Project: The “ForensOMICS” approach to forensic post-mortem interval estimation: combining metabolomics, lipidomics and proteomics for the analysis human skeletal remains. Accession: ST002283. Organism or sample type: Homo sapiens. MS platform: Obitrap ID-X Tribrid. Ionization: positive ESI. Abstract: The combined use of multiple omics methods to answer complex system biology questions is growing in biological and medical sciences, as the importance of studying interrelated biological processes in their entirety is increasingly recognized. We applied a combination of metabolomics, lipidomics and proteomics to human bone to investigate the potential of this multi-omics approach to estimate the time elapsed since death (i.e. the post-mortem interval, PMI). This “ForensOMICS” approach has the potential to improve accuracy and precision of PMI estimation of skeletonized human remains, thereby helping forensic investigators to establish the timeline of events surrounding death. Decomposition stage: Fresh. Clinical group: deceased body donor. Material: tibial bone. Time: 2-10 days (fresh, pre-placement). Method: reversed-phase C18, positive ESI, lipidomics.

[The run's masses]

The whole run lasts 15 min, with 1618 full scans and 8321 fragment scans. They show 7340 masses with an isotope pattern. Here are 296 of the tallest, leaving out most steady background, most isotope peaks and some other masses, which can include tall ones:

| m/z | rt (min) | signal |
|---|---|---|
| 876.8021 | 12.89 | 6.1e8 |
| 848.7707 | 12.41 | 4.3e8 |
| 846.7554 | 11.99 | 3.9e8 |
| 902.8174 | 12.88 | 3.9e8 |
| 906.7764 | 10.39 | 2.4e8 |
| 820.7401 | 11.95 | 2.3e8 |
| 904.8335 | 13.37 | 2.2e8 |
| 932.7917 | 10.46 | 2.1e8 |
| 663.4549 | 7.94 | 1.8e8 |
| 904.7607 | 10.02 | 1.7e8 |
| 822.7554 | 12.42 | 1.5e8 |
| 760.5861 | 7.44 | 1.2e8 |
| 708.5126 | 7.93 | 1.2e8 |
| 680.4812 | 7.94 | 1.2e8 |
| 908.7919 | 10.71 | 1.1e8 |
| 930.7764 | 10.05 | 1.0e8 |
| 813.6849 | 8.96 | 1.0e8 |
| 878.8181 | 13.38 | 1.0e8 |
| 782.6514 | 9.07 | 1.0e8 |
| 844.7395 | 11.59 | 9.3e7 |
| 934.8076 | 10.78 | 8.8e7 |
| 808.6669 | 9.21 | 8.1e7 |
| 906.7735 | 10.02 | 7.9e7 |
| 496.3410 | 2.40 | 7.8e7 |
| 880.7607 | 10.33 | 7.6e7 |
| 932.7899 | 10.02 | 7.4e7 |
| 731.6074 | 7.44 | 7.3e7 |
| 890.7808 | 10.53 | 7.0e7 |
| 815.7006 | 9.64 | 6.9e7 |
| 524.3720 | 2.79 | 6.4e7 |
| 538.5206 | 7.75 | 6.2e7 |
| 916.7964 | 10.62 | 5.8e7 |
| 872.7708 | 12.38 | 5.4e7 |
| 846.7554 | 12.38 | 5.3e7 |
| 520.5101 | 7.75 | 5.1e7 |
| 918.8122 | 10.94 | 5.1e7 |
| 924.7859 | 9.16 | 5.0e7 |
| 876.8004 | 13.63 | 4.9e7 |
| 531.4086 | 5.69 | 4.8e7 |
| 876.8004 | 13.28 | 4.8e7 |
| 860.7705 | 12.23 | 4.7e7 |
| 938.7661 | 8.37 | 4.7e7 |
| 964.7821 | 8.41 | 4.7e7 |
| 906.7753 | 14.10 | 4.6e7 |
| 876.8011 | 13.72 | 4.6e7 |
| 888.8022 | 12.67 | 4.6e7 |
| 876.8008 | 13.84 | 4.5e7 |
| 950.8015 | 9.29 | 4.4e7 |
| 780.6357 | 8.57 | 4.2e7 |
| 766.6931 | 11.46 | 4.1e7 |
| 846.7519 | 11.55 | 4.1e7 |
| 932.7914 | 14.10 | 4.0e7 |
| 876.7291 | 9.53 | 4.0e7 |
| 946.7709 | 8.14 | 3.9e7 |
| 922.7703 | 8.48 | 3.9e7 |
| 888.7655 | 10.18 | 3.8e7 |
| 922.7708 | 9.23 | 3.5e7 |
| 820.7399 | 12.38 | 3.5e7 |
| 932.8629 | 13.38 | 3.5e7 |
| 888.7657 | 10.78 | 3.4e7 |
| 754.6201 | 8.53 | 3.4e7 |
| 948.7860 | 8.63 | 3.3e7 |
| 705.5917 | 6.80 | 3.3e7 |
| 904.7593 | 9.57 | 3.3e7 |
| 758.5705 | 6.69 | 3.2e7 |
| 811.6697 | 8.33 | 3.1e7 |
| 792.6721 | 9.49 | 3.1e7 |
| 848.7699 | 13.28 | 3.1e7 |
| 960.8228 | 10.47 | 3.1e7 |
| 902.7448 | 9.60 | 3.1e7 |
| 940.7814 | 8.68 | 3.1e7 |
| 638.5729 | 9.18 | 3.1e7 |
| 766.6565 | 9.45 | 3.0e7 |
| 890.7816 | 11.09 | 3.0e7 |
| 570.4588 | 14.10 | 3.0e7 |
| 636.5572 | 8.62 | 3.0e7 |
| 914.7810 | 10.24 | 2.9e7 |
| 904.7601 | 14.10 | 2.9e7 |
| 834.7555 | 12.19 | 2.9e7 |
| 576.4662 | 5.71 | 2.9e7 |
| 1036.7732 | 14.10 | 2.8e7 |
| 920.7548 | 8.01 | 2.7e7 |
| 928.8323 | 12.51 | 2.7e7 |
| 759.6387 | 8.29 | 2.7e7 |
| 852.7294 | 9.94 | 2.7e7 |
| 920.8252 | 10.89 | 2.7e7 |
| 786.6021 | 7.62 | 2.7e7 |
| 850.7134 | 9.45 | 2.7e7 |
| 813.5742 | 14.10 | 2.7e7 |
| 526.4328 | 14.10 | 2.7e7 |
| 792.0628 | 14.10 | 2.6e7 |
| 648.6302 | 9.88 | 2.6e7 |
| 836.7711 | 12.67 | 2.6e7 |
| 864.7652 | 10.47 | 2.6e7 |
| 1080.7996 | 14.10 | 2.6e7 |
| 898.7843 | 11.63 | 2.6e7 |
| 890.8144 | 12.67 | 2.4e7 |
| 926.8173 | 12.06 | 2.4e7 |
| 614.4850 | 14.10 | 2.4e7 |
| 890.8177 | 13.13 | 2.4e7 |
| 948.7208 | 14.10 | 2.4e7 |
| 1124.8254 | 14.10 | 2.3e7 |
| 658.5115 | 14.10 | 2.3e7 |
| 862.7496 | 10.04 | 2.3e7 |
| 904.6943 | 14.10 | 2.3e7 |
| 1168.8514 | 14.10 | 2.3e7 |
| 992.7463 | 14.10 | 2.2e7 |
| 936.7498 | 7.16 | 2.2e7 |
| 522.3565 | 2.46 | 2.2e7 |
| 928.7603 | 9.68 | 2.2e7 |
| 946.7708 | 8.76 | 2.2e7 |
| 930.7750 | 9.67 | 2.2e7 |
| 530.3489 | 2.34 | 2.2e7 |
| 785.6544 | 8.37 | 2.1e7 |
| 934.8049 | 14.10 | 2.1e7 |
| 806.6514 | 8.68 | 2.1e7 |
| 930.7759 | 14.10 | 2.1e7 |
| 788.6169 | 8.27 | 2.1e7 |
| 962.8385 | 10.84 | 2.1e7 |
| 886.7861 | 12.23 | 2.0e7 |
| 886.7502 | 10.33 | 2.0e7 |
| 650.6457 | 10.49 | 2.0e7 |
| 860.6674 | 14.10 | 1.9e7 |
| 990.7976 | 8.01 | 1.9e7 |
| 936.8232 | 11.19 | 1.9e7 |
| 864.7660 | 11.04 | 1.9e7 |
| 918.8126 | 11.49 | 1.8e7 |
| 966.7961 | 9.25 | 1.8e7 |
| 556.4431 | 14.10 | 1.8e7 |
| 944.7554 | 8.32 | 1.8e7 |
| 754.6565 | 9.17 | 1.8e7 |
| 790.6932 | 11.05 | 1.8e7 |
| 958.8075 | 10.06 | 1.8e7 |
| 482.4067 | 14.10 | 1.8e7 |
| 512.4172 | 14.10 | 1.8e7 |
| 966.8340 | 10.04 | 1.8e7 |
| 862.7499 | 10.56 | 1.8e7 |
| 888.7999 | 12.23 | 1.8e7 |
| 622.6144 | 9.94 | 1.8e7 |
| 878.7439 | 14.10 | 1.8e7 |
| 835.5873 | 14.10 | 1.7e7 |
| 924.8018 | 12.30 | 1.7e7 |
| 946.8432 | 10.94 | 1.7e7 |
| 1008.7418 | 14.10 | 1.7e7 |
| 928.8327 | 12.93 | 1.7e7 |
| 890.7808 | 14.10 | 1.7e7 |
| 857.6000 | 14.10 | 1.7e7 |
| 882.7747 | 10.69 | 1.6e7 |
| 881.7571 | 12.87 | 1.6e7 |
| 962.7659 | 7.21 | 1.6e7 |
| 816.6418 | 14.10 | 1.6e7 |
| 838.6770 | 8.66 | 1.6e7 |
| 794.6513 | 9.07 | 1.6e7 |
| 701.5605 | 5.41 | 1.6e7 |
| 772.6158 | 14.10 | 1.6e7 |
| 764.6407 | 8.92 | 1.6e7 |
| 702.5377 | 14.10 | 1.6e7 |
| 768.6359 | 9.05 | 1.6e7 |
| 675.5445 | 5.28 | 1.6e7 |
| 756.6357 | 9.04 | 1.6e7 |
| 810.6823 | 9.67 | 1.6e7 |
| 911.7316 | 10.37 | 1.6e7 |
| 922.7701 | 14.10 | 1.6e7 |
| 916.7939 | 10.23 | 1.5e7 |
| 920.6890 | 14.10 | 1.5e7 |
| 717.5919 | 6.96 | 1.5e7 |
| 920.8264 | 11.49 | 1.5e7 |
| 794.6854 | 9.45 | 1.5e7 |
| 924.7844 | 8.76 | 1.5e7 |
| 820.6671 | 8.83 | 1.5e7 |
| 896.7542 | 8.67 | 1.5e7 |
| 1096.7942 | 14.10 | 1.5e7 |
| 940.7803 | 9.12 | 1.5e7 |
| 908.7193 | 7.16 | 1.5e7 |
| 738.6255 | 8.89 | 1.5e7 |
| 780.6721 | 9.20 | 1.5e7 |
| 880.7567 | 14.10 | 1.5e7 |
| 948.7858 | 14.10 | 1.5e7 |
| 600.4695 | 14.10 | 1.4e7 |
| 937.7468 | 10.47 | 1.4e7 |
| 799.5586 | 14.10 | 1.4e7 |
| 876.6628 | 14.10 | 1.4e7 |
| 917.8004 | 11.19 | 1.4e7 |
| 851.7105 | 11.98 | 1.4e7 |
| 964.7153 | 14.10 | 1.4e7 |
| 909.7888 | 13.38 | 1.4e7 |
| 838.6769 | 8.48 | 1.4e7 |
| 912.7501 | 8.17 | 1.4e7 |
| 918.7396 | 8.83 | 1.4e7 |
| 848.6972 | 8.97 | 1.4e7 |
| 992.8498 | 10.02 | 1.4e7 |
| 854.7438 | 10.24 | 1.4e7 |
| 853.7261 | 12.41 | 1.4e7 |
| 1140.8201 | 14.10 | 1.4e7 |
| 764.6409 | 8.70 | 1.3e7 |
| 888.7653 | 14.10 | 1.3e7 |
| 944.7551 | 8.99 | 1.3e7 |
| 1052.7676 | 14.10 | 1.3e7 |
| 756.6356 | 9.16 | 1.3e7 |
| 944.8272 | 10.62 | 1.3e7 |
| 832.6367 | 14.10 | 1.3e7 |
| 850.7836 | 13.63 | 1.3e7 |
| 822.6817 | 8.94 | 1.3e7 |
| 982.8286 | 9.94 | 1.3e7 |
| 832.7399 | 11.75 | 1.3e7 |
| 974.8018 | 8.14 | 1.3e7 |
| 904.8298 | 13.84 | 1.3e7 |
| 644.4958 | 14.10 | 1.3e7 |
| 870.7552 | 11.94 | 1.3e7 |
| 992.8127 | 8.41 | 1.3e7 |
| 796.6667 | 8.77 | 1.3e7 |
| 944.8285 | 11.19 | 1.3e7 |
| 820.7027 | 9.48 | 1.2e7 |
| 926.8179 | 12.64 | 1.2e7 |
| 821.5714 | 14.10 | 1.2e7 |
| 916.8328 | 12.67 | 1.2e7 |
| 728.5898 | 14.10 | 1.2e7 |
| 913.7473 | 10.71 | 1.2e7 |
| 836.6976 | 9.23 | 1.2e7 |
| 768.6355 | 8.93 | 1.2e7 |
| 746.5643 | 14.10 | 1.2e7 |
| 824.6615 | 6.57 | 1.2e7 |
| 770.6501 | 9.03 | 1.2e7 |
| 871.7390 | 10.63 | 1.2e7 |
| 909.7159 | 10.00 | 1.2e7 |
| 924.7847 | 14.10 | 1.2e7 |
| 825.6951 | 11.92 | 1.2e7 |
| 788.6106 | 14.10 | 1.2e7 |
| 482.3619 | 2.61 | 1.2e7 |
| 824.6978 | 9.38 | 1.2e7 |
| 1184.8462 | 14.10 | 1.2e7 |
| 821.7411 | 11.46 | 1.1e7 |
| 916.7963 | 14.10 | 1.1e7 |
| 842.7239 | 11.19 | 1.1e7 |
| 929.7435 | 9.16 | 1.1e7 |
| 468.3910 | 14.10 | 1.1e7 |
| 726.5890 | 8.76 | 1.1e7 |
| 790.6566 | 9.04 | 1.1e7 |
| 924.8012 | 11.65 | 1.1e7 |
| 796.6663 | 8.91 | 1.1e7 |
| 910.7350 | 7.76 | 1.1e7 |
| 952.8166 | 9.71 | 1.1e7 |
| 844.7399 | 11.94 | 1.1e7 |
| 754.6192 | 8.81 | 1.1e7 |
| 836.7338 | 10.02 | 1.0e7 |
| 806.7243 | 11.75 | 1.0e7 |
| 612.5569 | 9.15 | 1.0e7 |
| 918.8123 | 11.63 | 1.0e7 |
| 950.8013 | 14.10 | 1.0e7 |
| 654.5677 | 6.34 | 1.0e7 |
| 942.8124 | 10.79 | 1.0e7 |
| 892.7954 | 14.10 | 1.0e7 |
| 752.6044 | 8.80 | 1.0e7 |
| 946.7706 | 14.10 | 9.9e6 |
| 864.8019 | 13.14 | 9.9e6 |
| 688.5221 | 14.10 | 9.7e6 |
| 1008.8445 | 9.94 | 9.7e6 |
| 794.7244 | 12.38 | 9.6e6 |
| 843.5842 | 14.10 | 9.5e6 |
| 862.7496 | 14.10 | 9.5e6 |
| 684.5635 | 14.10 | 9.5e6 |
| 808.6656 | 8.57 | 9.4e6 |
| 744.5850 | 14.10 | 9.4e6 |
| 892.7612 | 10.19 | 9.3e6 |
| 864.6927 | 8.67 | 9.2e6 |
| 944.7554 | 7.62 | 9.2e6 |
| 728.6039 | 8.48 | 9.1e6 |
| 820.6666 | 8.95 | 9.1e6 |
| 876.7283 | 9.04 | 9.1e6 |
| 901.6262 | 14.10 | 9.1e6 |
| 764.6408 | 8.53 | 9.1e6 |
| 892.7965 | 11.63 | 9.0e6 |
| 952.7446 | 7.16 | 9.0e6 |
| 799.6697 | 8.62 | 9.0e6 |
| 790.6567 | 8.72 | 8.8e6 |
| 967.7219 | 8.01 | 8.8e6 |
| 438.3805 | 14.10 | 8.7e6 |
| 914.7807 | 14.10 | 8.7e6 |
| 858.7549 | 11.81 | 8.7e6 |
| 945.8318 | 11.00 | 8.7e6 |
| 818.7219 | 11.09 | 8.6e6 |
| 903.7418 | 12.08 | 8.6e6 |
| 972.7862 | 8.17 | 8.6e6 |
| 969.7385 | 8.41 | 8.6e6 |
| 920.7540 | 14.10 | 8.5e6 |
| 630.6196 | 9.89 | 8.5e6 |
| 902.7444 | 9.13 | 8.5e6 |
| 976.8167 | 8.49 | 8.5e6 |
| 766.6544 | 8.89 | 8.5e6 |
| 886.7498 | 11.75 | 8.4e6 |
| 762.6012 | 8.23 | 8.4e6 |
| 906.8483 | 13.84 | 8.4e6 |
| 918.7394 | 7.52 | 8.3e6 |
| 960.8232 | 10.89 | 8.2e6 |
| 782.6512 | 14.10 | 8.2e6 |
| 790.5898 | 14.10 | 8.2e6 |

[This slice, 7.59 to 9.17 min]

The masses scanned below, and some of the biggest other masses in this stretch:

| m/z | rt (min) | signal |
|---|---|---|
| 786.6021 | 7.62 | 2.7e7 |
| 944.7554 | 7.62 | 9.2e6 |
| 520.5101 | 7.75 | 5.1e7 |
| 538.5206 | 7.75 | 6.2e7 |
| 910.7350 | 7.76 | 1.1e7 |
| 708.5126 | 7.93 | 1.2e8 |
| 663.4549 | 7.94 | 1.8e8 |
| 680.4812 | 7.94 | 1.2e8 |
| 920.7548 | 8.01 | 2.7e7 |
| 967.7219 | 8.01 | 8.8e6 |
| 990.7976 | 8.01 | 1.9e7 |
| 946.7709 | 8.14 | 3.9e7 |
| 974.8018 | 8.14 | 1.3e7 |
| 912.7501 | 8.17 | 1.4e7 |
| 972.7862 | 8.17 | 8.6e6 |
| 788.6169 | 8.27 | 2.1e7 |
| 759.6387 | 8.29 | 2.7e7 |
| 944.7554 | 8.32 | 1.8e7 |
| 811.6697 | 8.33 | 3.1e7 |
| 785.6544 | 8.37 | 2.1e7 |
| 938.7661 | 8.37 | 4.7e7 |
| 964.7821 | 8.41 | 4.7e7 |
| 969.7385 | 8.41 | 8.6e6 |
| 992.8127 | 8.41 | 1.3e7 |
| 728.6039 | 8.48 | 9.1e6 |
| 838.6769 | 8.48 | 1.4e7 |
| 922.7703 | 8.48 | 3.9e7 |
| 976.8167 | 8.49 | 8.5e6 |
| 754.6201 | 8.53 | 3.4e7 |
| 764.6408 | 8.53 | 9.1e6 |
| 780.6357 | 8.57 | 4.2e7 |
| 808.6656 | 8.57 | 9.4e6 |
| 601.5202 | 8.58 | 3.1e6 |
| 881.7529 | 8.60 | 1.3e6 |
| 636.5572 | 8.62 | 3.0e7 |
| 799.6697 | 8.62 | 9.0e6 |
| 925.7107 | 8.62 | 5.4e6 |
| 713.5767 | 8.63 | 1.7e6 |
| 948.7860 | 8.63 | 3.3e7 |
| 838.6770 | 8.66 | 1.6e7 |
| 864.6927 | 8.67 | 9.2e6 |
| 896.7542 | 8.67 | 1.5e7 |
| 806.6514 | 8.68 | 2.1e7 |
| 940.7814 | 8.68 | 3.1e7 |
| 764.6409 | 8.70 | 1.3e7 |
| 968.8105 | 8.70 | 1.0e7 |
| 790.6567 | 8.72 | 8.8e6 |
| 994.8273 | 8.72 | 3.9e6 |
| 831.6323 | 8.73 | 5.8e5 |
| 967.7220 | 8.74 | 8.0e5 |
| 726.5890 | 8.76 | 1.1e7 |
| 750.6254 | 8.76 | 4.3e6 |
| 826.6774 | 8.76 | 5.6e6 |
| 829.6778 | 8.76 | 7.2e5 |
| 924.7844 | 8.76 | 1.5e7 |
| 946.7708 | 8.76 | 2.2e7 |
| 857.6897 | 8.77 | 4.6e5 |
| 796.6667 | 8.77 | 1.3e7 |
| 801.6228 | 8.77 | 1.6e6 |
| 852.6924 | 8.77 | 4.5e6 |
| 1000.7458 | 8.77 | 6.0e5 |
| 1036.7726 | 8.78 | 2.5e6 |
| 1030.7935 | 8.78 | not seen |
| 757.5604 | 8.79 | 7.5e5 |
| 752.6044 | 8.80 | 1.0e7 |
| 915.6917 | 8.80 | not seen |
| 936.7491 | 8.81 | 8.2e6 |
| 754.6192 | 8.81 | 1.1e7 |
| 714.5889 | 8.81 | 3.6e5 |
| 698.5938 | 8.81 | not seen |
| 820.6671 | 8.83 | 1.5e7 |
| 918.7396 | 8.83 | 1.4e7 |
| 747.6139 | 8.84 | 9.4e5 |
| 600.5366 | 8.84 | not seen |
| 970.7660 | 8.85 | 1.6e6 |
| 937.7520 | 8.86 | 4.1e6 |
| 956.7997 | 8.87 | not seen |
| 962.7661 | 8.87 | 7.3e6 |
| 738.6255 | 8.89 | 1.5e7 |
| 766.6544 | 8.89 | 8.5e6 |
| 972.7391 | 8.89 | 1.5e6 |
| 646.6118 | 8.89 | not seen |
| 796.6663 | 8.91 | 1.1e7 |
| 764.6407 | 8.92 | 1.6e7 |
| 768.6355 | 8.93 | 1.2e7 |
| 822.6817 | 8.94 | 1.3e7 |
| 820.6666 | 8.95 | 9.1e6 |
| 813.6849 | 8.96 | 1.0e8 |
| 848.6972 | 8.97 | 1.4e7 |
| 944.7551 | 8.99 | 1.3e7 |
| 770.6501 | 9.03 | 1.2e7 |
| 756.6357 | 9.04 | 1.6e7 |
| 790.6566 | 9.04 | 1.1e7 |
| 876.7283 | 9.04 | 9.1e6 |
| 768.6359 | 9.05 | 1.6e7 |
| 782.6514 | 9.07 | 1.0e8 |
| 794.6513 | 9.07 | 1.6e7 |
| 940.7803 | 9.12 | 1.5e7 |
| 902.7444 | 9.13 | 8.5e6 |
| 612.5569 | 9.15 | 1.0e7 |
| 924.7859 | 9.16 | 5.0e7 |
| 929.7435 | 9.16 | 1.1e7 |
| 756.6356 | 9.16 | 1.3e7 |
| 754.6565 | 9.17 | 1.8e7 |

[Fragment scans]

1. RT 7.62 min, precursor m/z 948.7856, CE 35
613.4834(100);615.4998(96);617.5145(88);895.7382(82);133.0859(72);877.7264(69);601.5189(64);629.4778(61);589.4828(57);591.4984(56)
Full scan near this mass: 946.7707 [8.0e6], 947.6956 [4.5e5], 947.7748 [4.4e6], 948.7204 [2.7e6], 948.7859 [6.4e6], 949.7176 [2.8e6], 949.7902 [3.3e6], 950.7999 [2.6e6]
No confident formula. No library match.

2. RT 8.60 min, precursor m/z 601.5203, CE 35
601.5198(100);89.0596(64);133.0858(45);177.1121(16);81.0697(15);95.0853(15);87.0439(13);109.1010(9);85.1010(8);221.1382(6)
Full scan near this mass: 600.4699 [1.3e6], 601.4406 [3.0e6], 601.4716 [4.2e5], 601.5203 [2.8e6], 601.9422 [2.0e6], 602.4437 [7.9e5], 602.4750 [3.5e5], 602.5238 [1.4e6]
Ion formula C39H69O4+; adduct and structure open. Another ion of the same compound would help confirm this. (p = 0.93).
Annotated peaks: 81.0697 C6H9+; 85.1010 C6H13+; 87.0439 C4H7O2+; 95.0853 C7H11+; 109.1010 C8H13+; 601.5198 precursor

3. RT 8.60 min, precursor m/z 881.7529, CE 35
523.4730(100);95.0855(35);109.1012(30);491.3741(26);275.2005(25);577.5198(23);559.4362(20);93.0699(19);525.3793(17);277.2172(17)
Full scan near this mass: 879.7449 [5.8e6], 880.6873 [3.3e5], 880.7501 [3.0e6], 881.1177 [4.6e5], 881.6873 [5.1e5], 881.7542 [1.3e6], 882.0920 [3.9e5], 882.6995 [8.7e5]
Low-mass fragments fit 109.1012 C8H13+, 95.0855 C7H11+, 93.0699 C7H9+. No confident formula. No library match. The spectrum may be mixed.

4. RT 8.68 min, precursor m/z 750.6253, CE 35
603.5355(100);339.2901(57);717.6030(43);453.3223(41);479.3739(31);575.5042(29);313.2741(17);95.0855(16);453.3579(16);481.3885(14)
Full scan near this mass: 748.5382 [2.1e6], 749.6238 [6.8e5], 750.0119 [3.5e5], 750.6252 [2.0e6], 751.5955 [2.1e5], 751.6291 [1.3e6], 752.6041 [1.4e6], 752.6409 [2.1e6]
Ion formula C45H84NO7+; adduct and structure open. (p = 0.92). Likely class: Glycerolipids.
Annotated peaks: 95.0855 C7H11+; 313.2741 C19H37O3+; 339.2901 C21H39O3+; 453.3223 C26H45O6+; 453.3579 C27H49O5+; 479.3739 C29H51O5+; 481.3885 C29H53O5+; 575.5042 C37H67O4+ (loss of C8H17NO3); 603.5355 C39H71O4+ (loss of C6H13NO3)

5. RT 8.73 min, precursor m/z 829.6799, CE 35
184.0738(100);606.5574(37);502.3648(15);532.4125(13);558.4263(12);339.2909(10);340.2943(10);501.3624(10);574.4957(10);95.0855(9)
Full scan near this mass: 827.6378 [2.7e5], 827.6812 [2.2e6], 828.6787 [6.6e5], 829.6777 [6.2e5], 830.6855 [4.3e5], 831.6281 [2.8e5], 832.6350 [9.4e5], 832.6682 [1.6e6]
Tentatively the lipid SM 42:2;O3 (C47H93N2O7P, [M+H]+). This scan alone may not settle the call. (p = 0.68).
Annotated peaks: 95.0855 C7H11+; 184.0738 C5H15NO4P+; 502.3648 C27H53NO5P+; 532.4125 C29H59NO5P+; 558.4263 C31H61NO5P+; 574.4957 C33H69NO4P+; 606.5574 C35H77NO4P+

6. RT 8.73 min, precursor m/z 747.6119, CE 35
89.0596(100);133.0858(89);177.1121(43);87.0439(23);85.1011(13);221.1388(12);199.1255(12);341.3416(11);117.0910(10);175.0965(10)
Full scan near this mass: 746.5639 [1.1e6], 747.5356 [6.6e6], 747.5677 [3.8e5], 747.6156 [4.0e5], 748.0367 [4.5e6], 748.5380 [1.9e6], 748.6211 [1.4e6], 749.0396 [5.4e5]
Low-mass fragments fit 117.0910 C6H13O2+, 89.0596 C4H9O2+, 87.0439 C4H7O2+, 85.1011 C6H13+. No confident formula. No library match. The spectrum may be mixed.

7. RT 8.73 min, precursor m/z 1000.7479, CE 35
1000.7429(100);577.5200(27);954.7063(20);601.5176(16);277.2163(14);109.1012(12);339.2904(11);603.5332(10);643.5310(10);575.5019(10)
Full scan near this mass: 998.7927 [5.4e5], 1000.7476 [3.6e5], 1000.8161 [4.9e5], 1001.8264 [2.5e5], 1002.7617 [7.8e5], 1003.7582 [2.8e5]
Losses from the precursor: C2H6O to 954.7063. Low-mass fragments fit 109.1012 C8H13+. No confident formula. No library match. The spectrum may be mixed.

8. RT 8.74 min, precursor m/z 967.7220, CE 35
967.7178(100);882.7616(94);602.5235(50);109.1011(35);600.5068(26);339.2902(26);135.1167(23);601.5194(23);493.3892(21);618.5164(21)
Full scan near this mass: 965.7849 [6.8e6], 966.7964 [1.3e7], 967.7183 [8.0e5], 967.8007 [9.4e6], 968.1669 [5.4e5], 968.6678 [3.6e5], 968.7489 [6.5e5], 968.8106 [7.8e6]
Low-mass fragments fit 109.1011 C8H13+. No confident formula. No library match. The spectrum may be mixed.

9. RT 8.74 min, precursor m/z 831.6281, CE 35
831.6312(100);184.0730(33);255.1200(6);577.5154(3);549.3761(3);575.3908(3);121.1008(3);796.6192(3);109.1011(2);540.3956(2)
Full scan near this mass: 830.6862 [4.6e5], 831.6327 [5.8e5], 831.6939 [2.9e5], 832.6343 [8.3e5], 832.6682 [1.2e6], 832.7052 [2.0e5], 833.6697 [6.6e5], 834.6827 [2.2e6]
Low-mass fragments fit 109.1011 C8H13+. No confident formula. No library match.

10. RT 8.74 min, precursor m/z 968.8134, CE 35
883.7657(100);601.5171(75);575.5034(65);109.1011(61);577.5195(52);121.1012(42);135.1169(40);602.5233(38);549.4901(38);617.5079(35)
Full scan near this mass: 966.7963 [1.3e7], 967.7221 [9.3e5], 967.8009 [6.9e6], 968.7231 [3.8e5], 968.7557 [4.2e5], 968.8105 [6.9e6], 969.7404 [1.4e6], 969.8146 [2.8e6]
Low-mass fragments fit 109.1011 C8H13+. No confident formula. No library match.

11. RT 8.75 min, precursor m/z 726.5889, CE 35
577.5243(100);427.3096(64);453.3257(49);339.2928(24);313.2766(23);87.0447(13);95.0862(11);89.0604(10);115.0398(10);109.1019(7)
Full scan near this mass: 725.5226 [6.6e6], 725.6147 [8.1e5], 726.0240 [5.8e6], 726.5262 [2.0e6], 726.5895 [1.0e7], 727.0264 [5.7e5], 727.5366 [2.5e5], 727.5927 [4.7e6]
Ion formula C42H80NO8+; adduct and structure open.

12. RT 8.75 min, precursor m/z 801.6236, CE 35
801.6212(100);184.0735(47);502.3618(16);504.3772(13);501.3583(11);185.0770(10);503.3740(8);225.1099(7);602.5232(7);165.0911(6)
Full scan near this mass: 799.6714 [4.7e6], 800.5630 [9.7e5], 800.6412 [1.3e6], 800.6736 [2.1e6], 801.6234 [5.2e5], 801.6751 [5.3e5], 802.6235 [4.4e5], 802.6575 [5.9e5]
[M+H]+ of C45H86NO8P; a weak lead is CCCCCC=CCC=CCCCCCCCC(=O)OC(COC(=O)CCCCCCCCCCCCCCCCCCC)COP(=O)(O)OCCN(C)C or something close to it. (p = 0.52) Likely class: Glycerophospholipids. The selected precursor is its M+1 isotope peak. The spectrum may be mixed.

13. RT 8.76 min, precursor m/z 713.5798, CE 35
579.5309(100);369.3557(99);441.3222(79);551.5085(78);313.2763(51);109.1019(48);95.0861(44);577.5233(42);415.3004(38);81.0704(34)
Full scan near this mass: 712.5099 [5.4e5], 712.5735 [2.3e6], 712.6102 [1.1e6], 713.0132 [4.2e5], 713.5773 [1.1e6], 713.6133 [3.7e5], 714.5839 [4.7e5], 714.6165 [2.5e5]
Low-mass fragments fit 95.0861 C7H11+, 81.0704 C6H9+. No confident formula. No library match.

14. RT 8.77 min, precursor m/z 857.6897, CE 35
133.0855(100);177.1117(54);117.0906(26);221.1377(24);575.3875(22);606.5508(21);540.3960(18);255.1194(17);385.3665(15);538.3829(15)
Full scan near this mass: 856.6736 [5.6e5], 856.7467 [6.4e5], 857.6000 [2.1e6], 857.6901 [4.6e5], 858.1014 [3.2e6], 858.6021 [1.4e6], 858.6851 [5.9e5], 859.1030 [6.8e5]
No confident formula. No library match. The spectrum may be mixed.

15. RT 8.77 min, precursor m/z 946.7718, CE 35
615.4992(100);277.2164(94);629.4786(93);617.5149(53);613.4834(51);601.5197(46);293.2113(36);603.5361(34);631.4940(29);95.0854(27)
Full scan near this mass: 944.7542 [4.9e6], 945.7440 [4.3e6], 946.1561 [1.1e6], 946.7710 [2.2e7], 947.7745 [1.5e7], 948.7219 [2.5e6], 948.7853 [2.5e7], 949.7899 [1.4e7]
Best ion formula, uncertain: C57H104NO9+.
Annotated peaks: 95.0854 C7H11+; 277.2164 C18H29O2+; 293.2113 C18H29O3+; 601.5197 C39H69O4+; 603.5361 C39H71O4+; 613.4834 C39H65O5+; 615.4992 C39H67O5+; 617.5149 C39H69O5+; 629.4786 C39H65O6+; 631.4940 C39H67O6+

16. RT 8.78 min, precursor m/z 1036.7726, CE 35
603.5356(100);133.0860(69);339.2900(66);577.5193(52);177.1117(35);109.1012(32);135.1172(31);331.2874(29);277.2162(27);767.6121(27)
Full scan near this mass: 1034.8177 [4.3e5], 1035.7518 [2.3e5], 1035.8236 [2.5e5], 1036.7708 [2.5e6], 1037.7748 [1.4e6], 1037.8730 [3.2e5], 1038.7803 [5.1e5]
Low-mass fragments fit 109.1012 C8H13+. No confident formula. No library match.

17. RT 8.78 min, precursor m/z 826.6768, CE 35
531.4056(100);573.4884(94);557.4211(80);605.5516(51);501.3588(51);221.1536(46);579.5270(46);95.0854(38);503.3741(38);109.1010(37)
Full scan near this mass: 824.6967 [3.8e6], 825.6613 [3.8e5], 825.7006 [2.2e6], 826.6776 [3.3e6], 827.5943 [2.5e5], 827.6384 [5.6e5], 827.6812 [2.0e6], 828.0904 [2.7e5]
Low-mass fragments fit 109.1010 C8H13+, 95.0854 C7H11+. No confident formula. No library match.

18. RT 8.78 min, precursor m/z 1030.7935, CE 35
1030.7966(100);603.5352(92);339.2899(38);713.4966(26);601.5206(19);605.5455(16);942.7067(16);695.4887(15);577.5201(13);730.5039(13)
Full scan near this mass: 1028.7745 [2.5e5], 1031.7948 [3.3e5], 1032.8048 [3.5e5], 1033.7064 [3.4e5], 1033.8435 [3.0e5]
No confident formula. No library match.

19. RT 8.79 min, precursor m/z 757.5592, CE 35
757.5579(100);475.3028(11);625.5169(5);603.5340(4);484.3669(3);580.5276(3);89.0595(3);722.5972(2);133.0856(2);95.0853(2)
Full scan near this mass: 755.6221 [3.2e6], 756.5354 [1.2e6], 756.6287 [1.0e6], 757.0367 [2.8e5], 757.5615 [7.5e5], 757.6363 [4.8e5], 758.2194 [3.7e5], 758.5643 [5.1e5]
Best ion formula, uncertain: C44H78NaO8+. The spectrum may be mixed.
Annotated peaks: 95.0853 C7H11+; 475.3028 C26H44NaO6+; 625.5169 C39H70NaO4+ (loss of C5H8O4); 757.5579 precursor

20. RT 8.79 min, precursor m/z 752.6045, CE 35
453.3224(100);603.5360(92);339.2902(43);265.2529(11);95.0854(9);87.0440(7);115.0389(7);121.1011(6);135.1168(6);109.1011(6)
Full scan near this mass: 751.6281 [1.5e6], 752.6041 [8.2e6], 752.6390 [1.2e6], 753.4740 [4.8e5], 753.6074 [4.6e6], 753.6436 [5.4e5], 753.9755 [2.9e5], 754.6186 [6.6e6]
Best ion formula, uncertain: C44H82NO8+.
Annotated peaks: 87.0440 C4H7O2+; 95.0854 C7H11+; 109.1011 C8H13+; 115.0389 C5H7O3+; 265.2529 C18H33O+; 339.2902 C21H39O3+; 453.3224 C26H45O6+; 603.5360 C39H71O4+ (loss of C5H11NO4)

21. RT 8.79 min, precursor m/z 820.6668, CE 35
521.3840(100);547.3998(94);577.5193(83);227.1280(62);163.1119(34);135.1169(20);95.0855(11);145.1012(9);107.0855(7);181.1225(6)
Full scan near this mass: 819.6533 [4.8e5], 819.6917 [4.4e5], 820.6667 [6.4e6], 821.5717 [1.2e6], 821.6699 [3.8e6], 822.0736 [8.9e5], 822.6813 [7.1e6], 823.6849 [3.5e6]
Best ion formula, uncertain: C49H90NO8+.
Annotated peaks: 95.0855 C7H11+; 107.0855 C8H11+; 145.1012 C11H13+; 163.1119 C11H15O+; 181.1225 C11H17O2+; 227.1280 C12H19O4+; 521.3840 C31H53O6+; 547.3998 C33H55O6+; 577.5193 C37H69O4+

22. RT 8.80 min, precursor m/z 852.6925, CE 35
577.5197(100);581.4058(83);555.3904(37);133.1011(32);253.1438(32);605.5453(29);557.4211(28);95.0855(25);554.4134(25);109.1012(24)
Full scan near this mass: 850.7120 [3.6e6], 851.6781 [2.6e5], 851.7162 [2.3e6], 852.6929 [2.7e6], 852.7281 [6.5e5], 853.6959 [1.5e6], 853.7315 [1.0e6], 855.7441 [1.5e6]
Low-mass fragments fit 109.1012 C8H13+, 95.0855 C7H11+. No confident formula. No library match.

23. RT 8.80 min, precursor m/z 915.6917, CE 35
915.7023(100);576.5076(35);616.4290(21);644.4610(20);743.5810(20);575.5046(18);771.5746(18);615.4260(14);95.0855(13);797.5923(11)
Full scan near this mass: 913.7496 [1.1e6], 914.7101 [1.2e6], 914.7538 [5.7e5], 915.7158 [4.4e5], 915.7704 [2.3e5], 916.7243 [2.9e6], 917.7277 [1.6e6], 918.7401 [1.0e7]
Low-mass fragments fit 95.0855 C7H11+. No confident formula. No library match.

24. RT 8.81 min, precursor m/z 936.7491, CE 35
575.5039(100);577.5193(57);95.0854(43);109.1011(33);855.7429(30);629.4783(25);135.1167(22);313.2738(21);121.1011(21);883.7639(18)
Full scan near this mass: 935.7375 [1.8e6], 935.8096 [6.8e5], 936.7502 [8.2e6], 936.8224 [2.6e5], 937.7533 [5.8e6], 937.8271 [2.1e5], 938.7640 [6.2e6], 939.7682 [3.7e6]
Low-mass fragments fit 109.1011 C8H13+, 95.0854 C7H11+. No confident formula. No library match.

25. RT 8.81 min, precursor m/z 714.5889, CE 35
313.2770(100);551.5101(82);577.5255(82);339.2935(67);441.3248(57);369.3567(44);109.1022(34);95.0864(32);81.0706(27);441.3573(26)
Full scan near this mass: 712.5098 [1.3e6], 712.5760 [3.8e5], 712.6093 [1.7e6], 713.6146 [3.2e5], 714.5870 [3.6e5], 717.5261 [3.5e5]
Best ion formula, uncertain: C41H80NO8+.

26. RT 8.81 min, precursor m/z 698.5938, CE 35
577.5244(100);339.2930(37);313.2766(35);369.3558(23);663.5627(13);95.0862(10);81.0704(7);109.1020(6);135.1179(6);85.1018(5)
Best ion formula, uncertain: C41H80NO7+.

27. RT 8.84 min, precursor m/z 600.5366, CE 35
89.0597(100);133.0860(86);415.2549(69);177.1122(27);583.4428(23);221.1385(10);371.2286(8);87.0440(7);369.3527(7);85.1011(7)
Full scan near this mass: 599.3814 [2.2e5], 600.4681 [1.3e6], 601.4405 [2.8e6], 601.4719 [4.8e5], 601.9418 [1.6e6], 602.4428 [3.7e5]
Low-mass fragments fit 89.0597 C4H9O2+, 87.0440 C4H7O2+, 85.1011 C6H13+. No confident formula. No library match.

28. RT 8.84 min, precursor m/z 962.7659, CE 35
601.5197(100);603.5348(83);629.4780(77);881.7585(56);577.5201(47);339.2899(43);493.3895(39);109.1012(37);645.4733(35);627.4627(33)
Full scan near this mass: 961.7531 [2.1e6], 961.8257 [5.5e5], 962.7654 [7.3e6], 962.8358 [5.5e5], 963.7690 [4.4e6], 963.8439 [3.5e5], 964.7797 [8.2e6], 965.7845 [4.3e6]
Low-mass fragments fit 109.1012 C8H13+. No confident formula. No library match.

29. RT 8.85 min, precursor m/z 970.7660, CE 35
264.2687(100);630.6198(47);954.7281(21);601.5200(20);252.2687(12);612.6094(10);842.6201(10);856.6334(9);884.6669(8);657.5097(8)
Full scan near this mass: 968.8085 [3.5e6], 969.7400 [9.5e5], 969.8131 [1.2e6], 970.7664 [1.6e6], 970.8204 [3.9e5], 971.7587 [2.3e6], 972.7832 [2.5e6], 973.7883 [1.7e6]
Best ion formula, uncertain: C57H105NNaO9+. Another ion of the same compound would help confirm this. (p = 0.67).
Annotated peaks: 252.2687 C17H34N+; 264.2687 C18H34N+; 601.5200 C39H69O4+; 612.6094 C42H78NO+; 630.6198 C42H80NO2+; 657.5097 C41H69O6+

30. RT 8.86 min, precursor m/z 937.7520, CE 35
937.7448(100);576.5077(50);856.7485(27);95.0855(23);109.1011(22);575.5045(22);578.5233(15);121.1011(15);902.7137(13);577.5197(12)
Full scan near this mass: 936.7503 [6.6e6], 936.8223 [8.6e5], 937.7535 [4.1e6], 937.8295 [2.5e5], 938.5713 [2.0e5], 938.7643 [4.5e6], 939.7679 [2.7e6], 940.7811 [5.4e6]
Best ion formula, uncertain: C57H102NaO8+.
Annotated peaks: 95.0855 C7H11+; 109.1011 C8H13+; 575.5045 C37H67O4+; 577.5197 C37H69O4+; 937.7448 precursor

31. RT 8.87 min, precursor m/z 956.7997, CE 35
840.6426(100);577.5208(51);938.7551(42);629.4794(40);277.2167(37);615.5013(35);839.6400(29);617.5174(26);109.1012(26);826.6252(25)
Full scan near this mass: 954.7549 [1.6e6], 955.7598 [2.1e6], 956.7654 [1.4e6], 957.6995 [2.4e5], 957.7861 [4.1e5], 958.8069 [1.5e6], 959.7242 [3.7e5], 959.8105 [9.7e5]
Low-mass fragments fit 109.1012 C8H13+. No confident formula. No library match.

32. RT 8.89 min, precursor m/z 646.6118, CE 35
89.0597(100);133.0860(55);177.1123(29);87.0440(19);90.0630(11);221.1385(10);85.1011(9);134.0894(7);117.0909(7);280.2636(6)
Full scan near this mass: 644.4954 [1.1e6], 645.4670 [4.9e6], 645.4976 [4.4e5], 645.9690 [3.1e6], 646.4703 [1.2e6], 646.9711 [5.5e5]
Best ion formula, uncertain: C42H80NO3+. (p = 0.54).
Annotated peaks: 85.1011 C6H13+; 87.0440 C4H7O2+; 117.0909 C6H13O2+; 280.2636 C18H34NO+

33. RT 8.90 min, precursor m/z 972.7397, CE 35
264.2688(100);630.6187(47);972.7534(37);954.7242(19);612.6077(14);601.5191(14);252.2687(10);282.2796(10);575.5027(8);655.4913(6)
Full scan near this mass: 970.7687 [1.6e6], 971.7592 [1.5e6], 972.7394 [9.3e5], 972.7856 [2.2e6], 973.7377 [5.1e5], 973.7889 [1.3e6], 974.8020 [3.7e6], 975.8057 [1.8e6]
Likely formula C54H101NO13 ([M+H]+, ion C54H102NO13+). (p = 0.78) The spectrum may be mixed.
Annotated peaks: 252.2687 C17H34N+; 264.2688 C18H34N+; 282.2796 C18H36NO+; 575.5027 C37H67O4+; 601.5191 C39H69O4+; 612.6077 C42H78NO+; 630.6187 C42H80NO2+; 954.7242 C54H100NO12+ (loss of H2O)

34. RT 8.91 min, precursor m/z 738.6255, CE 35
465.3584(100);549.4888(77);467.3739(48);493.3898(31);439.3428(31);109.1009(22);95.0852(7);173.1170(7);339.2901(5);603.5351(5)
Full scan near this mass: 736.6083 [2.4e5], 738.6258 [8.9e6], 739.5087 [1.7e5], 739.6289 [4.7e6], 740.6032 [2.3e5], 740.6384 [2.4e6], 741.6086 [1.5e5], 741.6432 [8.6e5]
[M+NH4]+ of C44H80O7; a weak lead is CCCCCC=CCC=CCCCCCCCC(=O)OCC(CO)COC(=O)CCCC(=O)OC(CCCCCCCC)CCCCCCCC or something close to it. (p = 0.52).
Annotated peaks: 95.0852 C7H11+; 109.1009 C8H13+; 173.1170 C9H17O3+; 339.2901 C21H39O3+; 439.3428 C26H47O5+; 465.3584 C28H49O5+; 467.3739 C28H51O5+; 493.3898 C30H53O5+; 549.4888 C35H65O4+ (loss of C9H19NO3); 603.5351 C39H71O4+ (loss of C5H13NO3)

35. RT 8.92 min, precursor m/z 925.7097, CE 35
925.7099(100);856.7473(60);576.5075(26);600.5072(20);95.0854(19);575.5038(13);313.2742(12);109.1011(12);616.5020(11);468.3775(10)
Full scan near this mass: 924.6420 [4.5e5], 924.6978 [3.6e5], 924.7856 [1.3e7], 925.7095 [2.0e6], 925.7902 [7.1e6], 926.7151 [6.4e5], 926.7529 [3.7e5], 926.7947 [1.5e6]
Best ion formula, uncertain: C55H98NaO9+. Another ion of the same compound would help confirm this. (p = 0.78) The spectrum may be mixed.
Annotated peaks: 95.0854 C7H11+; 109.1011 C8H13+; 313.2742 C19H37O3+; 575.5038 C37H67O4+; 925.7099 precursor

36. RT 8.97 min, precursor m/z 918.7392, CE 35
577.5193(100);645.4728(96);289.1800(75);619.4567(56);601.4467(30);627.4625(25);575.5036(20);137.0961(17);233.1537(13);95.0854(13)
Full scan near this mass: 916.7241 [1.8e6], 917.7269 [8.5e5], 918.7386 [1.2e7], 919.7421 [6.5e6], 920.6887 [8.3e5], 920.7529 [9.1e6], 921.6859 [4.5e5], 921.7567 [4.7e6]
Best ion formula, uncertain: C55H100NO9+.
Annotated peaks: 95.0854 C7H11+; 137.0961 C9H13O+; 233.1537 C15H21O2+; 289.1800 C18H25O3+; 575.5036 C37H67O4+; 577.5193 C37H69O4+; 601.4467 C37H61O6+; 619.4567 C37H63O7+; 645.4728 C39H65O7+

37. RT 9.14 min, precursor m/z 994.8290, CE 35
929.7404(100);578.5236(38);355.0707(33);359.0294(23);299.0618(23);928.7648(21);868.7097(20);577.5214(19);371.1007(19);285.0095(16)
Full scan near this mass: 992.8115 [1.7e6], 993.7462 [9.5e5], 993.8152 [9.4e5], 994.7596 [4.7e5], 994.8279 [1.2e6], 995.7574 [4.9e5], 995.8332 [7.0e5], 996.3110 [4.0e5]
No confident formula. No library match.

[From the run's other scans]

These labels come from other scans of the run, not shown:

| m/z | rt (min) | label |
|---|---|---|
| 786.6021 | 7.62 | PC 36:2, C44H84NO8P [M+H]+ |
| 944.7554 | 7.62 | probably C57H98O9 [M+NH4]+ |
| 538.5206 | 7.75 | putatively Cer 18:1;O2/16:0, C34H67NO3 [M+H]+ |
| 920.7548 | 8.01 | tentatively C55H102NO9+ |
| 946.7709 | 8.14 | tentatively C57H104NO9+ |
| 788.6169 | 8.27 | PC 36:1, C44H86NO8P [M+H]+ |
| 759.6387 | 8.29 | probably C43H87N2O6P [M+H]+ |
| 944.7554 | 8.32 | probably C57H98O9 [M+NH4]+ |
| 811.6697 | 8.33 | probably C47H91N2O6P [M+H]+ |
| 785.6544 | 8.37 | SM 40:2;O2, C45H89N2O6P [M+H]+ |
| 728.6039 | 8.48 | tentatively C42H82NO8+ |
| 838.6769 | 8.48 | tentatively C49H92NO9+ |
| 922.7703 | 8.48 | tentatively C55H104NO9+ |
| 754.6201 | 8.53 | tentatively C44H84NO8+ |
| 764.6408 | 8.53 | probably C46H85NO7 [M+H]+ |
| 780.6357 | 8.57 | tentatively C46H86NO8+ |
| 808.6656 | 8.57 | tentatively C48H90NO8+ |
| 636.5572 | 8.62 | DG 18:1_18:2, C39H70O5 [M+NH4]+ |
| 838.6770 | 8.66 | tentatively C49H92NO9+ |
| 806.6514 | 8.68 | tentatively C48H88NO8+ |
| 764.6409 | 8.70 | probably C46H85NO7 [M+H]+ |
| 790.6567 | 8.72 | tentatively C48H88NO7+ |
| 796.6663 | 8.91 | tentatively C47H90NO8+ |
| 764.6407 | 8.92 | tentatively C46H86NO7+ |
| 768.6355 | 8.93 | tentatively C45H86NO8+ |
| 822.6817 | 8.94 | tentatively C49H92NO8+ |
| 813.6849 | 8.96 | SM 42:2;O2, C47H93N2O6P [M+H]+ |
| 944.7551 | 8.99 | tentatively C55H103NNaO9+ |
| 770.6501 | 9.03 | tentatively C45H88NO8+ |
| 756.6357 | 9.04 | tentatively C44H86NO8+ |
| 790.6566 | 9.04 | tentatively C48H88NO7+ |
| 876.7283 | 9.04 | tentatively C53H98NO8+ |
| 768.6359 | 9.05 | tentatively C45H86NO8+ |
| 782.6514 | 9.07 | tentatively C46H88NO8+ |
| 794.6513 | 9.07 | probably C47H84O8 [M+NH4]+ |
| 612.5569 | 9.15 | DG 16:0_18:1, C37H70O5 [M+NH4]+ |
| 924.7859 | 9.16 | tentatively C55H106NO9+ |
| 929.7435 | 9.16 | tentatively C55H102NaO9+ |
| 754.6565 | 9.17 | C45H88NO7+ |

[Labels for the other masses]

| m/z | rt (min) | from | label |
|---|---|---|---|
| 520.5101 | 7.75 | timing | probably [M+H-H2O]+ of the molecule that gives 538.5206 (putatively Cer 18:1;O2/16:0) |
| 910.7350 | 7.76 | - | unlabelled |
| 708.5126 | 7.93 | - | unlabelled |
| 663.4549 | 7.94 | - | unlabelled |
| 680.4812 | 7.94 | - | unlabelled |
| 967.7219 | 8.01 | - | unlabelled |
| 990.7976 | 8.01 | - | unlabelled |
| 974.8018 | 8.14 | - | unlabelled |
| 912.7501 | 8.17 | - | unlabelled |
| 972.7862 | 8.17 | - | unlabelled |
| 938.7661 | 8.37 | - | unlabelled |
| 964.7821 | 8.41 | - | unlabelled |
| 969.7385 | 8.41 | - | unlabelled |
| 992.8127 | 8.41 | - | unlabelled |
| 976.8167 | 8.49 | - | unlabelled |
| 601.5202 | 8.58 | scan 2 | probably C39H69O4+ |
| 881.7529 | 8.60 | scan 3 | unlabelled |
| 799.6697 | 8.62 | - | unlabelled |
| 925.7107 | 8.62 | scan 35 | tentatively C55H98NaO9+ (the spectrum may be mixed) |
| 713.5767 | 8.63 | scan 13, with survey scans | probably an isotope peak of 712.5733 |
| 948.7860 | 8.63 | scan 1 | unlabelled |
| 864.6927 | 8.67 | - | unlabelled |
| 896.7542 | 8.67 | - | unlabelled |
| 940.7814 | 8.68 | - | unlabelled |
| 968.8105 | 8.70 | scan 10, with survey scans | probably an isotope peak of 967.8004 |
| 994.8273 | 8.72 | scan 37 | unlabelled |
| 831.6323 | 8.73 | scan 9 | unlabelled |
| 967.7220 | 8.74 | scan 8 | unlabelled |
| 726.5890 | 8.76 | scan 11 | probably C42H80NO8+ |
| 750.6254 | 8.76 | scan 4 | C45H84NO7+ |
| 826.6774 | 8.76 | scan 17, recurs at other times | unlabelled (perhaps background, or a peak's tail) |
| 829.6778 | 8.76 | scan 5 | tentatively SM 42:2;O3, C47H93N2O7P [M+H]+ |
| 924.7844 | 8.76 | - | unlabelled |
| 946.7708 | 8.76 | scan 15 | tentatively C57H104NO9+ |
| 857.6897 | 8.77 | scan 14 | unlabelled |
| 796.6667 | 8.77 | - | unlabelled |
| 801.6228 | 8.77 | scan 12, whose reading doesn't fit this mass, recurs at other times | unlabelled (perhaps background, or a peak's tail) |
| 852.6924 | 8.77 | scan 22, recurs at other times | unlabelled (perhaps background, or a peak's tail) |
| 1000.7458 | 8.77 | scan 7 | unlabelled |
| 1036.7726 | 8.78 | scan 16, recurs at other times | unlabelled (perhaps background, or a peak's tail) |
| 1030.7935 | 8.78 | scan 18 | unlabelled |
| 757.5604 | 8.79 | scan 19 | tentatively C44H78NaO8+ (the spectrum may be mixed) |
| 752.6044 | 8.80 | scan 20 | tentatively C44H82NO8+ |
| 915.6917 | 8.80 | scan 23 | unlabelled |
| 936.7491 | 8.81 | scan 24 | unlabelled |
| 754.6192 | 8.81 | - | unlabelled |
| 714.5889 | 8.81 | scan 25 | tentatively C41H80NO8+ |
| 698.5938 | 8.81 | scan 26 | tentatively C41H80NO7+ (not in the survey scan, so doubtful) |
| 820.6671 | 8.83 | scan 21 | tentatively C49H90NO8+ |
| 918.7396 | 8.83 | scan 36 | tentatively C55H100NO9+ |
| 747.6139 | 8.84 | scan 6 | unlabelled |
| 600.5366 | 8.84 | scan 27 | unlabelled |
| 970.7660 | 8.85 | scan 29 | tentatively C57H105NNaO9+ |
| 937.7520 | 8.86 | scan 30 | tentatively C57H102NaO8+ |
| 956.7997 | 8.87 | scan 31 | unlabelled |
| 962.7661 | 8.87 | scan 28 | unlabelled |
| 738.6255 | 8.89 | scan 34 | tentatively CCCCCC=CCC=CCCCCCCCC(=O)OCC(CO)COC(=O)CCCC(=O)OC(CCCCCCCC)CCCCCCCC or an isomer, C44H80O7 [M+NH4]+ |
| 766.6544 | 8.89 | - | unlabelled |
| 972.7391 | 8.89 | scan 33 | probably C54H101NO13 [M+H]+ (the spectrum may be mixed) |
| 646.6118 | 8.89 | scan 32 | tentatively C42H80NO3+ (not in the survey scan, so doubtful) |
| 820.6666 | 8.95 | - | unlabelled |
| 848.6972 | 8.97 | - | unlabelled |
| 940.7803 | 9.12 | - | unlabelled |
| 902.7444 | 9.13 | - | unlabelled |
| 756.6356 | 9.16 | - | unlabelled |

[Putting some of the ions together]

- At 7.75 min, 2 masses probably come from one molecule, putatively Cer 18:1;O2/16:0 (C34H67NO3): 538.5206 [M+H]+ and 520.5101 [M+H-H2O]+.